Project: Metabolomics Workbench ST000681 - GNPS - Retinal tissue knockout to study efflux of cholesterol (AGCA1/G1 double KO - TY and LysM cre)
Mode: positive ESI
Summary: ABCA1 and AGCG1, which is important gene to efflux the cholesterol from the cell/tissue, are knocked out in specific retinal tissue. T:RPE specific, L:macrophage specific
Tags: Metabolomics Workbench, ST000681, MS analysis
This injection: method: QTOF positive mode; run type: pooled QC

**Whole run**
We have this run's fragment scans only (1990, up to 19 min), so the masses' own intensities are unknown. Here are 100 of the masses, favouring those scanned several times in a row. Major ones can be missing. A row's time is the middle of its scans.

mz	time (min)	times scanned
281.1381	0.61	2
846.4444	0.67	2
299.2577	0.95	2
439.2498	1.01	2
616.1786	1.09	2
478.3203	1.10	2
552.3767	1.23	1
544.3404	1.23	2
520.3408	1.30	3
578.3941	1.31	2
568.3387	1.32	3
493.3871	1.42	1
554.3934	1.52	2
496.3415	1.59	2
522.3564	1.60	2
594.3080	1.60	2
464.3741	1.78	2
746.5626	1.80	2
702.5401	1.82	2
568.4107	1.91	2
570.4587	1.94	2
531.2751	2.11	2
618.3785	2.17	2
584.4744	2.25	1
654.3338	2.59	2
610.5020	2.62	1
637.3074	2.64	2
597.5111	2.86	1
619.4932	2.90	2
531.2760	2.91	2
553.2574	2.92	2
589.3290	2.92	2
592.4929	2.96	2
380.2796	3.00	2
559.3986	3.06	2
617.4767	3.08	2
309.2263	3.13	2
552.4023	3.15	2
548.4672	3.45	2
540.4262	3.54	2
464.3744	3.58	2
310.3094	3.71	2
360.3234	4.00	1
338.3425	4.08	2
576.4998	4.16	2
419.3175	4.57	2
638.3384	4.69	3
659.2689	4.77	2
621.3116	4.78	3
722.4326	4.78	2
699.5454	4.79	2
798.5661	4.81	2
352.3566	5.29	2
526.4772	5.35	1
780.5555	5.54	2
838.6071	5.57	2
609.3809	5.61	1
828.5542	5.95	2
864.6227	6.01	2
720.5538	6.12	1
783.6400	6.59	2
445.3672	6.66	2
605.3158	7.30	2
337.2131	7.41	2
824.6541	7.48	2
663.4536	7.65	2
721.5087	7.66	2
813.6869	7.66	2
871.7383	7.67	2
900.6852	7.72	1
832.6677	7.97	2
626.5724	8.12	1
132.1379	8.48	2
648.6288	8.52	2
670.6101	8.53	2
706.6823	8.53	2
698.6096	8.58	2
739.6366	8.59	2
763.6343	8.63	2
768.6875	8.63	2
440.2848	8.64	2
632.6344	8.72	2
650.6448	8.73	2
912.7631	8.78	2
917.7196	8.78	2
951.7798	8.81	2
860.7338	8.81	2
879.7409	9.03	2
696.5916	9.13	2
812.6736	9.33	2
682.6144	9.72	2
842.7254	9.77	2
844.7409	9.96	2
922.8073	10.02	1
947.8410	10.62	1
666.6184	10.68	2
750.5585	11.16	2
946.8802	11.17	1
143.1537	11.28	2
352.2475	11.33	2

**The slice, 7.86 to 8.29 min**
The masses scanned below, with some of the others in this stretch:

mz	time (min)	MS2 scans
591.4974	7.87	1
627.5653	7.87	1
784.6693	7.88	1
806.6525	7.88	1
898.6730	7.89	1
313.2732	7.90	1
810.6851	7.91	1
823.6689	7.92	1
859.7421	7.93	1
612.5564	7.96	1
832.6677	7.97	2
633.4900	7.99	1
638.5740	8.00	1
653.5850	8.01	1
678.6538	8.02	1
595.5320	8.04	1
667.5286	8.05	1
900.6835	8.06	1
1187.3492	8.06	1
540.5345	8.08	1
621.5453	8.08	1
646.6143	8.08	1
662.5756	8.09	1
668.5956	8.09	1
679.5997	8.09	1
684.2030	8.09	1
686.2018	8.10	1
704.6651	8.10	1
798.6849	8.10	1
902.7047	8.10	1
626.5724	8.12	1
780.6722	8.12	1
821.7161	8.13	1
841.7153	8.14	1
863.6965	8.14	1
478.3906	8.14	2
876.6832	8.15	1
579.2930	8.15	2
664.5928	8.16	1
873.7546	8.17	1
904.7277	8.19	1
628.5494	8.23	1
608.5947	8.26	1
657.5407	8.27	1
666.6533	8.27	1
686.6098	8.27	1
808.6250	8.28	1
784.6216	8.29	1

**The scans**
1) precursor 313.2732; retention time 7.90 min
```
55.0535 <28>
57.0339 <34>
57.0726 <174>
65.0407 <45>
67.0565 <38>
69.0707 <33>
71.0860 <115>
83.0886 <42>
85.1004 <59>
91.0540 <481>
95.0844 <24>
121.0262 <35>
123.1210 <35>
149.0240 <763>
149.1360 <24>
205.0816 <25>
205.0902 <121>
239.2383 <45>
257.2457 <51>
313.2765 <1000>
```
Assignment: By mass alone: 91.0540 C7H7+, 85.1004 C6H13+, 71.0860 C5H11+. Possible markers: 91.0540 (benzyl or tropylium).

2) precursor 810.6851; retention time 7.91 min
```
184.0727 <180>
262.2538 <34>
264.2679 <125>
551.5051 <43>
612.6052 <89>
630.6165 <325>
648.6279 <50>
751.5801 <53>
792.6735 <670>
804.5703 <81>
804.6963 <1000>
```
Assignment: Neutral losses: H2O to 792.6735, C6H12O6 to 630.6165. Assigned ions: 792.6735 C48H90NO7+, 630.6165 C42H80NO2+, 612.6052 C42H78NO+, 264.2679 C18H34N+. Ion formula C48H92NO8+; adduct and structure open. Confidence 1.00. Likely class: Sphingolipids.

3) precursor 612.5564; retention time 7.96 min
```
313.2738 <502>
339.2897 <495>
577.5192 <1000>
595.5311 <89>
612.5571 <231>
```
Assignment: The fragments point to diacylglycerol: DG 16:0_18:1, C37H70O5, [M+NH4]+.

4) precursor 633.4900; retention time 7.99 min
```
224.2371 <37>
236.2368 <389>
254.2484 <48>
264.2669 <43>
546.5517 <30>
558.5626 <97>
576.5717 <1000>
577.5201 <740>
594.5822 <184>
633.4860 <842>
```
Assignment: Elutes with scan 3, and the two masses fit one molecule, C37H70O5, as [M+NH4]+ there and [M+K]+ here. That would make the ion C37H70KO5+.

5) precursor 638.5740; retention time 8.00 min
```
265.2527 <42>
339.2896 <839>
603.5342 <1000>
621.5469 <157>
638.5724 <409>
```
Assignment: Fragment formulas: 621.5469 C39H73O5+, 603.5342 C39H71O4+, 339.2896 C21H39O3+, 265.2527 C18H33O+. Fragments are those of a diacylglycerol. Mass fits DG 18:1_18:1, C39H72O5, as [M+NH4]+. Chain lengths come from the fragments; sn-positions and double-bond positions are open.

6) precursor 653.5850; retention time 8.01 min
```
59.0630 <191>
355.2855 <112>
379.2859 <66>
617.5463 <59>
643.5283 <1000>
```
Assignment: Ion formula C39H77N2O5+; adduct and structure open. Another ion of the same compound would help confirm this. Much of the strong signal is not assigned to this ion.

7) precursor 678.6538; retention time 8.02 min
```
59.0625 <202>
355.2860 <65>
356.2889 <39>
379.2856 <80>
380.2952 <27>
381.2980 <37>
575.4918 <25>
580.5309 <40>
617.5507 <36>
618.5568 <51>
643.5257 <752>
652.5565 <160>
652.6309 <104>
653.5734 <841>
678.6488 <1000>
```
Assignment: Likely inorganic or metal-containing ion. Confidence 0.80.

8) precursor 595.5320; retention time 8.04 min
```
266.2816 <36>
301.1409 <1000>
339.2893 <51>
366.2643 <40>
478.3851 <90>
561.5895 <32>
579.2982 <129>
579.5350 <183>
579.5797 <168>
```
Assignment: Best ion formula, uncertain: C37H71O5+.

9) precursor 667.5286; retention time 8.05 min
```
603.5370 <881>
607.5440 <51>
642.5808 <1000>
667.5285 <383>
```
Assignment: Best ion formula, uncertain: C41H72NaO5+. Another ion of the same compound would help confirm this.

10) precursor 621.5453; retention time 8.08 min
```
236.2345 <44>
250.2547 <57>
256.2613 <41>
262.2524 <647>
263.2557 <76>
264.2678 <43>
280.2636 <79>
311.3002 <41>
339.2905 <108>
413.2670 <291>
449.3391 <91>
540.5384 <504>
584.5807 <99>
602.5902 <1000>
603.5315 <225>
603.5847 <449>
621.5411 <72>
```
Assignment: Comes out with scan 5, and together they fit one molecule, C39H72O5, as [M+NH4]+ there and [M+H]+ here. The ion is then C39H73O5+.

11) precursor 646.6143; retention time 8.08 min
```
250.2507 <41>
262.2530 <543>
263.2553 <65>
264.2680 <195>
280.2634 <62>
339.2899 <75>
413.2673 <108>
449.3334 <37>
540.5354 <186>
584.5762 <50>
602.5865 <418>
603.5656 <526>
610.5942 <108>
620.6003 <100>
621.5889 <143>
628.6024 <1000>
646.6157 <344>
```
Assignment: Neutral losses: H2O to 628.6024. Likely the lipid Cer 42:3;O2 (C42H79NO3, [M+H]+). Confidence 0.84.

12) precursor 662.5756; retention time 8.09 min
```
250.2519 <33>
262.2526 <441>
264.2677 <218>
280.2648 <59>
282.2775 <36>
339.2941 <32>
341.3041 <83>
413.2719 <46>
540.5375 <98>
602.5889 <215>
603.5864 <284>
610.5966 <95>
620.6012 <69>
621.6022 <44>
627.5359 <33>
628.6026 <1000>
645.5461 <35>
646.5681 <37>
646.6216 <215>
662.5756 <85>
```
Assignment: Assigned product ions: 264.2677 C18H34N+, 262.2526 C18H32N+. Best ion formula, uncertain: C41H76NO5+. Much of the strong signal is not assigned to this ion.

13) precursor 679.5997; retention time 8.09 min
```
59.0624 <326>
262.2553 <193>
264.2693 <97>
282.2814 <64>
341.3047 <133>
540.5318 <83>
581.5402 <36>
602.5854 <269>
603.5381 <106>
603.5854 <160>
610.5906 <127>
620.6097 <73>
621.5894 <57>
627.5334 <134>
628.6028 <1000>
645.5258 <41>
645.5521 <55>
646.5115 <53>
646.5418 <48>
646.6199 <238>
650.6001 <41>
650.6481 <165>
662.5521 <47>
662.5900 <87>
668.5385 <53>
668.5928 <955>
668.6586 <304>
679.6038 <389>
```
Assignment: Likely inorganic or metal-containing ion. Confidence 0.65.

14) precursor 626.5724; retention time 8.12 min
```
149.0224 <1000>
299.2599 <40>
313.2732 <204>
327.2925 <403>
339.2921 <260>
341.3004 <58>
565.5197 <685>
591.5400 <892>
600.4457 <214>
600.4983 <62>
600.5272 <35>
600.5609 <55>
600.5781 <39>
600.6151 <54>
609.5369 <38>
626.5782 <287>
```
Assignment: Ion formula C38H76NO5+; adduct and structure open.

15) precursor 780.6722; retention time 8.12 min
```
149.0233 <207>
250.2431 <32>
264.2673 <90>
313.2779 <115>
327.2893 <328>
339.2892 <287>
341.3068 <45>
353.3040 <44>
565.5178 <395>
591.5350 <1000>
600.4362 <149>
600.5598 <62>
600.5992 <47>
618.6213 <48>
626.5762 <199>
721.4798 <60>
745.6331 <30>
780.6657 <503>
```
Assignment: Tentatively the lipid HexCer 41:1;O2 (C47H91NO8, [M+H-H2O]+). Another ion of the same compound would help confirm this. Confidence 0.57.

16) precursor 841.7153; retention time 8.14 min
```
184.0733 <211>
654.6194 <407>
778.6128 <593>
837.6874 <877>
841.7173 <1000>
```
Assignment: Best ion formula, uncertain: C49H98N2O6P+.

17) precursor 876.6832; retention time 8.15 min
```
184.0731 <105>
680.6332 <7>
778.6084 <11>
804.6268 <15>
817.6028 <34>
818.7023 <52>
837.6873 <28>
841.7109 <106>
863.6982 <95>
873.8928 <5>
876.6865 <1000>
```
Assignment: Peaks explained: 804.6268 C48H87NO6P+, 778.6084 C46H85NO6P+, 680.6332 C46H82NO2+, 184.0731 C5H15NO4P+. Best ion formula, uncertain: C52H95NO7P+.

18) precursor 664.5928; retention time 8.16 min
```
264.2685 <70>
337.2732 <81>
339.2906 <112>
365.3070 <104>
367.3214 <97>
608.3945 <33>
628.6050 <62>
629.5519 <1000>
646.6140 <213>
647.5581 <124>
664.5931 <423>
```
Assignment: Likely formula C41H74O5 ([M+NH4]+, ion C41H78NO5+). Confidence 0.98.

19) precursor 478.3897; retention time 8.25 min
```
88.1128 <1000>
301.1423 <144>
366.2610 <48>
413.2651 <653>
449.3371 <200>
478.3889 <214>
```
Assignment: Best ion formula, uncertain: C29H52NO4+. A better scan would help confirm this. Confidence 0.79.

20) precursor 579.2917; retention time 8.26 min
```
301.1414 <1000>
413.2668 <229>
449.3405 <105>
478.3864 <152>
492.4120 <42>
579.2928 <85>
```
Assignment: Best ion formula, uncertain: C32H44NaO8+. Confidence 0.76.

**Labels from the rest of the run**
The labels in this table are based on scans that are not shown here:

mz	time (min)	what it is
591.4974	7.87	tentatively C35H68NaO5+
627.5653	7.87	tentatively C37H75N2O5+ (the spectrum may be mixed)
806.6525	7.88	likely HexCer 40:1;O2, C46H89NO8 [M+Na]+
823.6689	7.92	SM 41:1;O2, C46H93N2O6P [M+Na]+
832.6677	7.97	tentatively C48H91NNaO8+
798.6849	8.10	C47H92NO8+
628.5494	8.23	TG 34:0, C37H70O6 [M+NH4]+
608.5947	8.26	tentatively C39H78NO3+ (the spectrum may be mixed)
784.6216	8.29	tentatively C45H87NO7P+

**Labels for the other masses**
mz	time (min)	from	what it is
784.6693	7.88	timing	probably [M+H]+ of the molecule that gives 806.6525 (likely HexCer 40:1;O2)
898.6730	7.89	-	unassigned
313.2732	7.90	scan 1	unassigned
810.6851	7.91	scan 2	C48H92NO8+
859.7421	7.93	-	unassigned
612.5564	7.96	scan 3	DG 16:0_18:1, C37H70O5 [M+NH4]+
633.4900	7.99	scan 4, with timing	probably [M+K]+ of the molecule that gives 612.5564 (DG 16:0_18:1)
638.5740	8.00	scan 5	DG 18:1_18:1, C39H72O5 [M+NH4]+
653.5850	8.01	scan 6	probably C39H77N2O5+ (the spectrum may be mixed)
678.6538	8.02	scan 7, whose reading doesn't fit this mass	unassigned
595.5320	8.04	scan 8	tentatively C37H71O5+
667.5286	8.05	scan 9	tentatively C41H72NaO5+
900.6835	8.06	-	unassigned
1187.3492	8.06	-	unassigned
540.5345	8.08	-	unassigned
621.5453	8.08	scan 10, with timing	probably [M+H]+ of the molecule that gives 638.5740 (DG 18:1_18:1)
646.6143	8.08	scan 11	likely Cer 42:3;O2, C42H79NO3 [M+H]+
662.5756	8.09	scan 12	tentatively C41H76NO5+ (the spectrum may be mixed)
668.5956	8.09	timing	probably [M+Na]+ of the molecule that gives 646.6143 (likely Cer 42:3;O2)
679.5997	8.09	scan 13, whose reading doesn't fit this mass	unassigned
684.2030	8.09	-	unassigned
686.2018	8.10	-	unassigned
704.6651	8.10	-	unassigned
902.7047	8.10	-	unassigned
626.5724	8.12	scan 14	probably C38H76NO5+
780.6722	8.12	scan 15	tentatively HexCer 41:1;O2, C47H91NO8 [M+H-H2O]+
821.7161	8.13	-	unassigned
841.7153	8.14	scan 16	tentatively C49H98N2O6P+
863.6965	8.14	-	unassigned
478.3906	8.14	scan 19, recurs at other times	tentatively C29H52NO4+ (perhaps background, or a peak's tail)
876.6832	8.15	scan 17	tentatively C52H95NO7P+
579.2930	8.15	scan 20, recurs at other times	tentatively C32H44NaO8+ (perhaps background, or a peak's tail)
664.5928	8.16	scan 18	probably C41H74O5 [M+NH4]+
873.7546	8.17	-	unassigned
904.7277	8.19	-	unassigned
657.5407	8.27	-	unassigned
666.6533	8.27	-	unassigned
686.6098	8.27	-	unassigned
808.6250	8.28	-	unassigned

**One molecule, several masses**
- At 7.88 min, 2 masses probably come from one molecule, likely HexCer 40:1;O2 (C46H89NO8): 806.6525 [M+Na]+ and 784.6693 [M+H]+.
- At 7.96 min, 2 masses probably come from one molecule, DG 16:0_18:1 (C37H70O5): 612.5564 [M+NH4]+ and 633.4900 [M+K]+.
- At 8.00 min, 2 masses probably come from one molecule, DG 18:1_18:1 (C39H72O5): 638.5740 [M+NH4]+ and 621.5453 [M+H]+.
- At 8.08 min, 2 masses probably come from one molecule, likely Cer 42:3;O2 (C42H79NO3): 646.6143 [M+H]+ and 668.5956 [M+Na]+.